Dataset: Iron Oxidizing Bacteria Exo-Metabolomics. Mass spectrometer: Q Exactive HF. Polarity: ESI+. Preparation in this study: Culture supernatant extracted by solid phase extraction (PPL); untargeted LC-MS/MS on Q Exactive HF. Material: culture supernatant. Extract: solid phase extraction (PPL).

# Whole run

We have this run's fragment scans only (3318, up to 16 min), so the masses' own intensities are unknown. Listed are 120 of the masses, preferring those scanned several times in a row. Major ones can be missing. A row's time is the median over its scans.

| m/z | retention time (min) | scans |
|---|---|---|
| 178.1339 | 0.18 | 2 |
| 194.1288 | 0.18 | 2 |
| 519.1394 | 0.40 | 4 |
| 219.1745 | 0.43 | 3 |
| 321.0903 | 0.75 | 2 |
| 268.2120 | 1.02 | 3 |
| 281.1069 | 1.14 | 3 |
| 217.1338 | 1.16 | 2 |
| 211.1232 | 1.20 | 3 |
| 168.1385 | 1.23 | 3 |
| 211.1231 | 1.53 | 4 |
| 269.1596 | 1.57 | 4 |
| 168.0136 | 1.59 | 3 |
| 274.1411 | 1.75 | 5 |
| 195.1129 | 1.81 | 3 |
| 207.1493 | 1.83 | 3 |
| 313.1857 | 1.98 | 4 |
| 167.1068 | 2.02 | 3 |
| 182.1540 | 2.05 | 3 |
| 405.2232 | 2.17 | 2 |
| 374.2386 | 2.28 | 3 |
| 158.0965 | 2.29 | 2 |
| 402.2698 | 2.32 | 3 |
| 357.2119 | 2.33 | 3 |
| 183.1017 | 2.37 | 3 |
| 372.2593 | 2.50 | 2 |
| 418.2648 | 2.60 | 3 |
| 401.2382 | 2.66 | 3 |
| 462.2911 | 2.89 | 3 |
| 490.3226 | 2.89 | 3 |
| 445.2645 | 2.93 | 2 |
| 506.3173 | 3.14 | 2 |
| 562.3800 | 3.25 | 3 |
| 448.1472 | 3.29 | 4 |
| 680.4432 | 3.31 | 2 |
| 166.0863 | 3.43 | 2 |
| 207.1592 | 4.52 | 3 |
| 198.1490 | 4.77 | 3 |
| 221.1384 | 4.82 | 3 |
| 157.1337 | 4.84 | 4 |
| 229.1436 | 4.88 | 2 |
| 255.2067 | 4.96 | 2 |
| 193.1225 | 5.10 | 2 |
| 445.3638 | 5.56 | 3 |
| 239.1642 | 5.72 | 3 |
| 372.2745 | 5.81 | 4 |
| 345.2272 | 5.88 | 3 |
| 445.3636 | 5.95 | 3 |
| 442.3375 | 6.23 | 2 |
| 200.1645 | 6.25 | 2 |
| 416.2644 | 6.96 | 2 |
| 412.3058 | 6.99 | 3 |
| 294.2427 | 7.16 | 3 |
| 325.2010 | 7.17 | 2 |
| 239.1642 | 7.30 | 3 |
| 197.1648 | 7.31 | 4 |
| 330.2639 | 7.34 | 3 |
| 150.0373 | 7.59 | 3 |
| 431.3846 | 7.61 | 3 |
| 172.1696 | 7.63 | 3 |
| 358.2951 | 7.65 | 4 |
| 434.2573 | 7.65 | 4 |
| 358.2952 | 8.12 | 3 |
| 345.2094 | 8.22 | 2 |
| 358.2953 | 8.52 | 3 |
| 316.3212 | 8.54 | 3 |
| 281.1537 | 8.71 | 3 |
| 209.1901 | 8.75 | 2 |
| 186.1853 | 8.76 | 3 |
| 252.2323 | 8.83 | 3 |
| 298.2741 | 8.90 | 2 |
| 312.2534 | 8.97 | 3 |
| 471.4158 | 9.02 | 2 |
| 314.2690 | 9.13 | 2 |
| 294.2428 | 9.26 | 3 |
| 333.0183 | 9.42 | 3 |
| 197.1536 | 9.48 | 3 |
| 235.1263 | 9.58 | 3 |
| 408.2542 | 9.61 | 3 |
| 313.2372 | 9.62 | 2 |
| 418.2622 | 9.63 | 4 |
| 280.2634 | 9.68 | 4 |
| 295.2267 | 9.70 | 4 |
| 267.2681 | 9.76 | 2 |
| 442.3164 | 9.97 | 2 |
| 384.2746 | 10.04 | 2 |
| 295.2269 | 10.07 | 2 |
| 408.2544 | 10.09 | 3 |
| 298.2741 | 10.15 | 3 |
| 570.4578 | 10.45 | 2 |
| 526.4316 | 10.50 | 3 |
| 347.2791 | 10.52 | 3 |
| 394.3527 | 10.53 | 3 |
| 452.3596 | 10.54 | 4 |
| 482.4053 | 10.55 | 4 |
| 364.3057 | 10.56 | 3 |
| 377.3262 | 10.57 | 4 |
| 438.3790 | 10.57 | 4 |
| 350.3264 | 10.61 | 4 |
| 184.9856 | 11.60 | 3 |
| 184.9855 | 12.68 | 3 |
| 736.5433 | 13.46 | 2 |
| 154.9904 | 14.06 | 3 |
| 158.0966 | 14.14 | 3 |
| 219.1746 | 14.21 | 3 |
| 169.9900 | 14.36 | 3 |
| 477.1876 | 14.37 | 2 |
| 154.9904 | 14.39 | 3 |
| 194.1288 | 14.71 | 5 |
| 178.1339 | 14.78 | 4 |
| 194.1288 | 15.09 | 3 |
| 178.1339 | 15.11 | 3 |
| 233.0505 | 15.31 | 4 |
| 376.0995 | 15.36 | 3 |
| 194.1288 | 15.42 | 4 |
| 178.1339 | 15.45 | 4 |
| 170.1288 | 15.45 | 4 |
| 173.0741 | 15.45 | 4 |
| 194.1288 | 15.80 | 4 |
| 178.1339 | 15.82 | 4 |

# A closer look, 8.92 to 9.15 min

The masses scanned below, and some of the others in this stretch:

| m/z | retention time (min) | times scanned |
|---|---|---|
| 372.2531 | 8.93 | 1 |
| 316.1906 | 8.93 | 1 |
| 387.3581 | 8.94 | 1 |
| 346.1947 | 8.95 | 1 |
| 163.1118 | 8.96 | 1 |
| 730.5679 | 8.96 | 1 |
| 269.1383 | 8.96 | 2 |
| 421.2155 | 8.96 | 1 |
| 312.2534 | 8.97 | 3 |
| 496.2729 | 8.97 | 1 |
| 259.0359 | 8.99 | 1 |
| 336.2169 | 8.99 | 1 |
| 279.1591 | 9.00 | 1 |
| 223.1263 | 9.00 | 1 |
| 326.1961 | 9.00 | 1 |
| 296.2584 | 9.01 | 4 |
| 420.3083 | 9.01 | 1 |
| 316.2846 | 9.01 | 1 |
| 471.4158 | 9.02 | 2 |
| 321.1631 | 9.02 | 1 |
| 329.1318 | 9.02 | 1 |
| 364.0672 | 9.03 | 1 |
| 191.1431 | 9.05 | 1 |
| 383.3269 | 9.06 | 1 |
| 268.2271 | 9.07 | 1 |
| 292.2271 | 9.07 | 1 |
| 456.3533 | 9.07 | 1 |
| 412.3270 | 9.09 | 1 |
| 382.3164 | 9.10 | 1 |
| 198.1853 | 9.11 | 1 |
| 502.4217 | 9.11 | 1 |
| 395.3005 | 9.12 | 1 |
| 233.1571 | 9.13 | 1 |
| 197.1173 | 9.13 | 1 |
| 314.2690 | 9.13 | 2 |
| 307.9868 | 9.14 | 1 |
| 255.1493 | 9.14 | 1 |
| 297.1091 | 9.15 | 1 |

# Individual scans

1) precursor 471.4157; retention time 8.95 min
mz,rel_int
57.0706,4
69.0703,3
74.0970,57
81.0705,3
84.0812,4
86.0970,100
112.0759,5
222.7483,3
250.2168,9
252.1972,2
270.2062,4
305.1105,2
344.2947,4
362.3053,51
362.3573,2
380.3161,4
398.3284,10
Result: By mass alone: 112.0759 C6H10NO+, 86.0970 C5H12N+, 74.0970 C4H12N+.

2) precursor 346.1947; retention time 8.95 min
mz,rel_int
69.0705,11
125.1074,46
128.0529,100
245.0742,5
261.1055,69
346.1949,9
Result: Likely formula C19H27N3OS ([M+H]+, ion C19H28N3OS+). Confidence 0.76.
Assigned peaks:
  m/z 346.1949 precursor
  m/z 261.1055 C14H17N2OS+
  m/z 245.0742 C13H13N2OS+
  m/z 128.0529 C6H10NS+
  m/z 125.1074 C7H13N2+
  m/z 69.0705 C5H9+
Structure candidates for C19H27N3OS [M+H]+, most likely first:
  CN(C(=S)N1CCCCC1)c1ccc(C(=O)N2CCCCC2)cc1 (in silico): 17%
  something else: 83%

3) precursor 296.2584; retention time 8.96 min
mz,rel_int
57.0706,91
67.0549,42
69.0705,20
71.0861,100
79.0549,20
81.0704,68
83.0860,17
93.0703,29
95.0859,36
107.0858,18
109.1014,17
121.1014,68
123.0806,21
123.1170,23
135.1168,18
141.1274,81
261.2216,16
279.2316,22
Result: Likely formula C18H30O2 ([M+NH4]+, ion C18H34NO2+). Confidence 0.71.
Assigned peaks:
  m/z 261.2216 C18H29O+
  m/z 141.1274 C9H17O+
  m/z 135.1168 C10H15+
  m/z 123.1170 C9H15+
  m/z 123.0806 C8H11O+
  m/z 121.1014 C9H13+
  m/z 109.1014 C8H13+
  m/z 107.0858 C8H11+
  m/z 95.0859 C7H11+
  m/z 93.0703 C7H9+
  m/z 83.0860 C6H11+
  m/z 81.0704 C6H9+
  m/z 79.0549 C6H7+
  m/z 71.0861 C5H11+
  m/z 69.0705 C5H9+
  m/z 67.0549 C5H7+
  m/z 57.0706 C4H9+

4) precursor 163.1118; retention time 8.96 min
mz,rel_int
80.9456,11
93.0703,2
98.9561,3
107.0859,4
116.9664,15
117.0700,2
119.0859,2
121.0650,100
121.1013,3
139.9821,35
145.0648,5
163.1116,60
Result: Likely formula C11H14O ([M+H]+, ion C11H15O+). Confidence 0.90.
Assigned peaks:
  m/z 163.1116 precursor
  m/z 121.0650 C8H9O+
  m/z 107.0859 C8H11+
Structure candidates for C11H14O [M+H]+, most likely first:
  4'-Isopropylacetophenone, CC(=O)c1ccc(C(C)C)cc1: 44%
  something else: 56%

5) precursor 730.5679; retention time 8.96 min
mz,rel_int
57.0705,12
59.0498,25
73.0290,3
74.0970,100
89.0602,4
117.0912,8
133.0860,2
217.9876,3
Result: Tentative composition C37H80NO12+. This spectrum alone may not be enough to confirm it. Confidence 0.69.
Assigned peaks:
  m/z 117.0912 C6H13O2+
  m/z 89.0602 C4H9O2+
  m/z 59.0498 C3H7O+
  m/z 57.0705 C4H9+

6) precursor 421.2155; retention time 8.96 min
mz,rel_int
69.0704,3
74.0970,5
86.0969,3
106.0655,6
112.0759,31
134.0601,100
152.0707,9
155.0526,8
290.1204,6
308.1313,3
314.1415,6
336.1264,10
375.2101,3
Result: By mass alone: 152.0707 C8H10NO2+, 134.0601 C8H8NO+, 112.0759 C6H10NO+, 106.0655 C7H8N+.

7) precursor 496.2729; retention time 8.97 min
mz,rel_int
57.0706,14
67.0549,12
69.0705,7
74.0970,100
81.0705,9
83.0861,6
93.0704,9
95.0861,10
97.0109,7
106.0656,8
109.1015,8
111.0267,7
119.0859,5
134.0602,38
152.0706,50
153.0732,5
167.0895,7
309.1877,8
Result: Likely formula C26H41NO6S ([M+H]+, ion C26H42NO6S+). Confidence 0.84.
Assigned peaks:
  m/z 167.0895 C10H15S+
  m/z 152.0706 C8H10NO2+
  m/z 134.0602 C8H8NO+
  m/z 119.0859 C9H11+
  m/z 111.0267 C6H7S+
  m/z 109.1015 C8H13+
  m/z 106.0656 C7H8N+
  m/z 97.0109 C5H5S+
  m/z 95.0861 C7H11+
  m/z 93.0704 C7H9+
  m/z 83.0861 C6H11+
  m/z 81.0705 C6H9+
  m/z 74.0970 C4H12N+
  m/z 69.0705 C5H9+
  m/z 67.0549 C5H7+
  m/z 57.0706 C4H9+

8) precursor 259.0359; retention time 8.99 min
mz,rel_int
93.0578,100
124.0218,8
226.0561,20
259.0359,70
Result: Likely formula C13H10N2S2 ([M+H]+, ion C13H11N2S2+). Confidence 0.73.
Assigned peaks:
  m/z 259.0359 precursor
  m/z 226.0561 C13H10N2S+•
  m/z 124.0218 C6H6NS+
  m/z 93.0578 C6H7N+•
Structure candidates for C13H10N2S2 [M+H]+, most likely first:
  4-(1,3-benzothiazol-2-ylsulfanyl)aniline, Nc1ccc(Sc2nc3ccccc3s2)cc1: 10%
  something else: 90%

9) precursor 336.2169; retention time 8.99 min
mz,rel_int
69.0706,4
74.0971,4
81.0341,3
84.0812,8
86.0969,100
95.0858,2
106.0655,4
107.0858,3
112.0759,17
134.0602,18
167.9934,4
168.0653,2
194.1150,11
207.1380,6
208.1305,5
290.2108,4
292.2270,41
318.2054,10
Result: Composition C19H30NO4+; not identified further. Confidence 0.99.
Assigned peaks:
  m/z 207.1380 C13H19O2+
  m/z 134.0602 C8H8NO+
  m/z 112.0759 C6H10NO+
  m/z 86.0969 C5H12N+
  m/z 84.0812 C5H10N+
  m/z 74.0971 C4H12N+

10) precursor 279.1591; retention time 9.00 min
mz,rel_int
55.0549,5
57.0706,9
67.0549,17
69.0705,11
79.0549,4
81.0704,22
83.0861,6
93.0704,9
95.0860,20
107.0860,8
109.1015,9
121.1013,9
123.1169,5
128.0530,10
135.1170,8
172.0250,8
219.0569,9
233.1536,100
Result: Tentative composition C16H23O4+. This spectrum alone may not be enough to confirm it. Confidence 0.71.
Assigned peaks:
  m/z 233.1536 C15H21O2+
  m/z 135.1170 C10H15+
  m/z 123.1169 C9H15+
  m/z 121.1013 C9H13+
  m/z 109.1015 C8H13+
  m/z 107.0860 C8H11+
  m/z 95.0860 C7H11+
  m/z 93.0704 C7H9+
  m/z 83.0861 C6H11+
  m/z 81.0704 C6H9+
  m/z 79.0549 C6H7+
  m/z 69.0705 C5H9+
  m/z 67.0549 C5H7+
  m/z 57.0706 C4H9+
  m/z 55.0549 C4H7+

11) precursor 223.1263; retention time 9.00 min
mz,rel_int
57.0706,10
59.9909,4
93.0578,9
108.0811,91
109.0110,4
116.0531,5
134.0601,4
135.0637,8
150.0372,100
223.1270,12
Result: Likely formula C12H18N2S ([M+H]+, ion C12H19N2S+). Confidence 0.99. Likely class: Benzene and substituted derivatives.
Assigned peaks:
  m/z 223.1270 precursor
  m/z 150.0372 C8H8NS+
  m/z 116.0531 C5H10NS+
  m/z 109.0110 C6H5S+
  m/z 108.0811 C7H10N+
  m/z 57.0706 C4H9+
Structure candidates for C12H18N2S [M+H]+, most likely first:
  1-methyl-3-(2-methylpropyl)-1-phenylthiourea, CC(C)CNC(=S)N(C)c1ccccc1: 10%
  3-butyl-1-methyl-1-phenylthiourea, CCCCNC(=S)N(C)c1ccccc1: 5%
  something else: 85%

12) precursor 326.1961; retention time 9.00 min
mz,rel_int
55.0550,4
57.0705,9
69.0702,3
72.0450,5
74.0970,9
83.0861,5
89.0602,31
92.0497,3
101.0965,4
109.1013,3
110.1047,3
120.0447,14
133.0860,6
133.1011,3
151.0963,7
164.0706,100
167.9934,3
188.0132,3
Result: Likely formula C17H27NO5 ([M+H]+, ion C17H28NO5+). Confidence 0.99. Likely class: Benzene and substituted derivatives.
Assigned peaks:
  m/z 164.0706 C9H10NO2+
  m/z 151.0963 C6H15O4+
  m/z 120.0447 C7H6NO+
  m/z 101.0965 C6H13O+
  m/z 83.0861 C6H11+
  m/z 74.0970 C4H12N+
  m/z 72.0450 C3H6NO+
  m/z 57.0705 C4H9+
Structure candidates for C17H27NO5 [M+H]+, most likely first:
  CCCCOCCOCCOCCOC(=O)Nc1ccccc1 (in silico): 10%
  something else: 90%

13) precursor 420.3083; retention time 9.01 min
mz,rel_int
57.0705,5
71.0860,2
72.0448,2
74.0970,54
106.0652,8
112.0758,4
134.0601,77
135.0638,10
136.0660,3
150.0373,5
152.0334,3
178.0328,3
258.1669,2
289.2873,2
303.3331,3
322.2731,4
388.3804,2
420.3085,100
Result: By mass alone: 134.0601 C8H8NO+, 112.0758 C6H10NO+, 106.0652 C7H8N+, 74.0970 C4H12N+, 57.0705 C4H9+.

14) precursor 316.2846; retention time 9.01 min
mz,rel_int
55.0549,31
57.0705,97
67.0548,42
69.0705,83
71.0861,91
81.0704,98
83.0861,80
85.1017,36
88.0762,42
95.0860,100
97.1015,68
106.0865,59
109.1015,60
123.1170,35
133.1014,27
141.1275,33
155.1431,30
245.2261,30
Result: Composition C18H38NO3+; not identified further. Confidence 1.00.
Assigned peaks:
  m/z 155.1431 C10H19O+
  m/z 141.1275 C9H17O+
  m/z 133.1014 C10H13+
  m/z 123.1170 C9H15+
  m/z 109.1015 C8H13+
  m/z 97.1015 C7H13+
  m/z 95.0860 C7H11+
  m/z 85.1017 C6H13+
  m/z 83.0861 C6H11+
  m/z 81.0704 C6H9+
  m/z 71.0861 C5H11+
  m/z 69.0705 C5H9+
  m/z 67.0548 C5H7+
  m/z 57.0705 C4H9+
  m/z 55.0549 C4H7+

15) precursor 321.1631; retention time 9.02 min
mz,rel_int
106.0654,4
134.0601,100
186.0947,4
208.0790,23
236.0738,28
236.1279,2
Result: Tentative composition C17H25N2O2S+. Confidence 0.70.
Assigned peaks:
  m/z 236.0738 C12H14NO2S+
  m/z 208.0790 C11H14NOS+
  m/z 134.0601 C8H8NO+

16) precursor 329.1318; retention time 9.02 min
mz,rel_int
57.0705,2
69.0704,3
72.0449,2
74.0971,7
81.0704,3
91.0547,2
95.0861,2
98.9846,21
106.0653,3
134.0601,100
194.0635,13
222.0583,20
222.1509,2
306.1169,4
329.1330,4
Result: Tentative composition C18H21N2O2S+. Confidence 0.63.
Assigned peaks:
  m/z 329.1330 precursor
  m/z 222.0583 C11H12NO2S+
  m/z 194.0635 C10H12NOS+
  m/z 134.0601 C8H8NO+
  m/z 74.0971 C4H12N+

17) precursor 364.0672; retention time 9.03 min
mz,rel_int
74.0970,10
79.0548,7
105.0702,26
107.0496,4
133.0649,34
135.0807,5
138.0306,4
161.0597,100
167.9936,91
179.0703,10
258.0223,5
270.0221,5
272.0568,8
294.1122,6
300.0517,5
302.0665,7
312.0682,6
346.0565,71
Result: Likely formula C17H17NO4S2 ([M+H]+, ion C17H18NO4S2+). Confidence 0.84.
Assigned peaks:
  m/z 300.0517 C16H14NOS2+
  m/z 272.0568 C15H14NS2+
  m/z 270.0221 C14H8NO3S+
  m/z 258.0223 C13H8NO3S+
  m/z 179.0703 C10H11O3+
  m/z 167.9936 C7H6NS2+
  m/z 161.0597 C10H9O2+
  m/z 135.0807 C9H11O+
  m/z 133.0649 C9H9O+
  m/z 107.0496 C7H7O+
  m/z 105.0702 C8H9+
  m/z 79.0548 C6H7+

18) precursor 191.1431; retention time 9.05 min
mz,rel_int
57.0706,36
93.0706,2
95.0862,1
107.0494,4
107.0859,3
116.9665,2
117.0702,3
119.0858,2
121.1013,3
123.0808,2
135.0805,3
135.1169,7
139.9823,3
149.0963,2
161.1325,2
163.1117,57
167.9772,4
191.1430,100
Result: Composition C13H19O+; not identified further. Confidence 1.00.
Assigned peaks:
  m/z 191.1430 precursor
  m/z 163.1117 C11H15O+
  m/z 135.1169 C10H15+
  m/z 135.0805 C9H11O+
  m/z 121.1013 C9H13+
  m/z 117.0702 C9H9+
  m/z 107.0859 C8H11+
  m/z 107.0494 C7H7O+
  m/z 57.0706 C4H9+

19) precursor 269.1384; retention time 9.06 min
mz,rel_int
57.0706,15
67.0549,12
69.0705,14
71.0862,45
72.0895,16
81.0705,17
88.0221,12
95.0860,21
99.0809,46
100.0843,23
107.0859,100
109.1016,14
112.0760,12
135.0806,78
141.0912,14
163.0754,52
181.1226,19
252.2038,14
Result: Likely formula C14H20O5 ([M+H]+, ion C14H21O5+). Confidence 0.87.
Assigned peaks:
  m/z 181.1226 C11H17O2+
  m/z 163.0754 C10H11O2+
  m/z 141.0912 C8H13O2+
  m/z 135.0806 C9H11O+
  m/z 109.1016 C8H13+
  m/z 107.0859 C8H11+
  m/z 99.0809 C6H11O+
  m/z 95.0860 C7H11+
  m/z 81.0705 C6H9+
  m/z 71.0862 C5H11+
  m/z 69.0705 C5H9+
  m/z 67.0549 C5H7+
  m/z 57.0706 C4H9+

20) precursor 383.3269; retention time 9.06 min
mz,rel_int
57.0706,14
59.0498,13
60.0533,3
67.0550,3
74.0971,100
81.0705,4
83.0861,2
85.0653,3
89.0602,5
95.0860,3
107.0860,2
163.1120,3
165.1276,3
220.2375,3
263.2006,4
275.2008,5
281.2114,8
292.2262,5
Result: Tentative composition C22H43N2O3+. This spectrum alone may not be enough to confirm it. Confidence 0.55.
Assigned peaks:
  m/z 281.2114 C17H29O3+
  m/z 74.0971 C4H12N+
  m/z 59.0498 C3H7O+
  m/z 57.0706 C4H9+

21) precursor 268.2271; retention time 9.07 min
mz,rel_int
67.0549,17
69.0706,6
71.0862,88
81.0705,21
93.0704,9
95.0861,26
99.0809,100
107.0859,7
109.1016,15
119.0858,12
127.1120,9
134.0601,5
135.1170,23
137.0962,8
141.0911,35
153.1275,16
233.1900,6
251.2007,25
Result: Composition C16H30NO2+; not identified further. Confidence 0.96.
Assigned peaks:
  m/z 251.2007 C16H27O2+
  m/z 233.1900 C16H25O+
  m/z 153.1275 C10H17O+
  m/z 141.0911 C8H13O2+
  m/z 137.0962 C9H13O+
  m/z 135.1170 C10H15+
  m/z 127.1120 C8H15O+
  m/z 119.0858 C9H11+
  m/z 109.1016 C8H13+
  m/z 107.0859 C8H11+
  m/z 99.0809 C6H11O+
  m/z 95.0861 C7H11+
  m/z 93.0704 C7H9+
  m/z 81.0705 C6H9+
  m/z 71.0862 C5H11+
  m/z 69.0706 C5H9+
  m/z 67.0549 C5H7+

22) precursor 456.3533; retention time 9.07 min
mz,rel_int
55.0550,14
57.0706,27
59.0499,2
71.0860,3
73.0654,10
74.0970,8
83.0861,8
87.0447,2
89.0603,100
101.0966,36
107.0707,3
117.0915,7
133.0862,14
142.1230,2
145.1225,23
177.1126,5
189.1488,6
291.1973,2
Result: Tentatively CCCCOCCOCCOCCOCCOCCOCCOCCOCCCC (C22H46O8, [M+NH4]+). Confidence 0.64. Likely class: Organooxygen compounds.
Assigned peaks:
  m/z 189.1488 C10H21O3+
  m/z 177.1126 C8H17O4+
  m/z 145.1225 C8H17O2+
  m/z 133.0862 C6H13O3+
  m/z 117.0915 C6H13O2+
  m/z 101.0966 C6H13O+
  m/z 89.0603 C4H9O2+
  m/z 83.0861 C6H11+
  m/z 73.0654 C4H9O+
  m/z 57.0706 C4H9+
  m/z 55.0550 C4H7+
Structure candidates for C22H46O8 [M+NH4]+, most likely first:
  CCCCOCCOCCOCCOCCOCCOCCOCCOCCCC: 64%
  something else: 36%

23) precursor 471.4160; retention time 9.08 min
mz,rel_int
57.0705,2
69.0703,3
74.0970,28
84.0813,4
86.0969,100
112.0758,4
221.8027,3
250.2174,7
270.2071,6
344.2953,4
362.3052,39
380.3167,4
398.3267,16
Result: By mass alone: 86.0969 C5H12N+, 74.0970 C4H12N+.

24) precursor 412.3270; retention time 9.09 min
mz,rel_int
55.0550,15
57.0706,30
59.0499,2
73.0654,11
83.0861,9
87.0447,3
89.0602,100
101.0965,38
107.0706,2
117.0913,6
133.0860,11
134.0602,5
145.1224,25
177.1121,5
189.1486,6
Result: Tentatively CCCCOCCOCCOCCOCCOCCOCCOCCCC (C20H42O7, [M+NH4]+). Confidence 0.70. Likely class: Organooxygen compounds.
Assigned peaks:
  m/z 189.1486 C10H21O3+
  m/z 177.1121 C8H17O4+
  m/z 145.1224 C8H17O2+
  m/z 133.0860 C6H13O3+
  m/z 117.0913 C6H13O2+
  m/z 101.0965 C6H13O+
  m/z 89.0602 C4H9O2+
  m/z 83.0861 C6H11+
  m/z 73.0654 C4H9O+
  m/z 57.0706 C4H9+
  m/z 55.0550 C4H7+
Structure candidates for C20H42O7 [M+NH4]+, most likely first:
  CCCCOCCOCCOCCOCCOCCOCCOCCCC: 70%
  something else: 30%

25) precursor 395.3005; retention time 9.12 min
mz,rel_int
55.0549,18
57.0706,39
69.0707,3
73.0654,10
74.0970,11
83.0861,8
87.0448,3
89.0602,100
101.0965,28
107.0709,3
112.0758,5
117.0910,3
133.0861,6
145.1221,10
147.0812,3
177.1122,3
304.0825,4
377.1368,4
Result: Appears at about the same time as scan 24, and the two masses fit one molecule, C20H42O7, as [M+NH4]+ there and [M+H]+ here. Tentatively CCCCOCCOCCOCCOCCOCCOCCOCCCC or a related isomer (C20H42O7, [M+H]+). Confidence 0.50. Likely class: Organooxygen compounds.
Assigned peaks:
  m/z 145.1221 C8H17O2+
  m/z 133.0861 C6H13O3+
  m/z 101.0965 C6H13O+
  m/z 89.0602 C4H9O2+
  m/z 83.0861 C6H11+
  m/z 73.0654 C4H9O+
  m/z 57.0706 C4H9+
  m/z 55.0549 C4H7+
Structure candidates for C20H42O7 [M+H]+, most likely first:
  CCCCOCCOCCOCCOCCOCCOCCOCCCC: 36%
  something else: 64%

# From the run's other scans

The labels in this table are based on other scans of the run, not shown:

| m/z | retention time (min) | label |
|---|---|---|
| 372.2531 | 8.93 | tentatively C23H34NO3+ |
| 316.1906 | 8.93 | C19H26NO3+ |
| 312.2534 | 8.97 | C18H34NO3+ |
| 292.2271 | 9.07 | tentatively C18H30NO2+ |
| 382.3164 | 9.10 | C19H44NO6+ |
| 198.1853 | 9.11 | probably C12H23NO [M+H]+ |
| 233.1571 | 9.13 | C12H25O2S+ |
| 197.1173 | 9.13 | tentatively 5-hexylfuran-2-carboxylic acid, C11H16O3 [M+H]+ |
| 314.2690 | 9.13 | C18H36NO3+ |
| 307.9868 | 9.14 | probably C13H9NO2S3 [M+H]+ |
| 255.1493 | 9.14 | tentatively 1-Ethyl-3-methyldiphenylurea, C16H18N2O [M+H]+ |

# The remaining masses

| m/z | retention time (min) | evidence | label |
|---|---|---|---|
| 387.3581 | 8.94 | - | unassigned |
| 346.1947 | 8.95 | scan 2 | probably C19H27N3OS [M+H]+ |
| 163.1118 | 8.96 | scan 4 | probably C11H14O [M+H]+ |
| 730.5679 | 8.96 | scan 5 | tentatively C37H80NO12+ |
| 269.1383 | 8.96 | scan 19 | probably C14H20O5 [M+H]+ |
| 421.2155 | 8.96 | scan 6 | unassigned |
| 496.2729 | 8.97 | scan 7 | probably C26H41NO6S [M+H]+ |
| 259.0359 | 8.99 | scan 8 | probably C13H10N2S2 [M+H]+ |
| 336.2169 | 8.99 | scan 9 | C19H30NO4+ |
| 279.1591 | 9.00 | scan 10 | tentatively C16H23O4+ |
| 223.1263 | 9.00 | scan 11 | probably C12H18N2S [M+H]+ |
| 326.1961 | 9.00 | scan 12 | probably C17H27NO5 [M+H]+ |
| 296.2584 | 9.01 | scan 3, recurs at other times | probably C18H30O2 [M+NH4]+ (perhaps background, or a peak's tail) |
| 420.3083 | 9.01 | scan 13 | unassigned |
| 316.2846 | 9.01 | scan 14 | C18H38NO3+ |
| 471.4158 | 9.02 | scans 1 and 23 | unassigned |
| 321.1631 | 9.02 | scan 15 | tentatively C17H25N2O2S+ |
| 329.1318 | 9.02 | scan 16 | tentatively C18H21N2O2S+ |
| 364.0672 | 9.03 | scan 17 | probably C17H17NO4S2 [M+H]+ |
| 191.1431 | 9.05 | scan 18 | C13H19O+ |
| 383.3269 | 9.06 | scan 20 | tentatively C22H43N2O3+ |
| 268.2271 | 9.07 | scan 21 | C16H30NO2+ |
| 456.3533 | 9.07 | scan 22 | tentatively CCCCOCCOCCOCCOCCOCCOCCOCCOCCCC, C22H46O8 [M+NH4]+, usually a lab contaminant |
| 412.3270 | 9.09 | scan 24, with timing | probably [M+NH4]+ of the molecule that gives 395.3005 (tentatively CCCCOCCOCCOCCOCCOCCOCCOCCCC or an isomer), usually a lab contaminant |
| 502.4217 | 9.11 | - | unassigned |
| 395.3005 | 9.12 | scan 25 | tentatively CCCCOCCOCCOCCOCCOCCOCCOCCCC or an isomer, C20H42O7 [M+H]+, usually a lab contaminant |
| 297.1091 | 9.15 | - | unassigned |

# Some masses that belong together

- At 9.12 min, 2 masses probably come from one molecule, tentatively CCCCOCCOCCOCCOCCOCCOCCOCCCC or an isomer (C20H42O7), usually a lab contaminant: 395.3005 [M+H]+ and 412.3270 [M+NH4]+.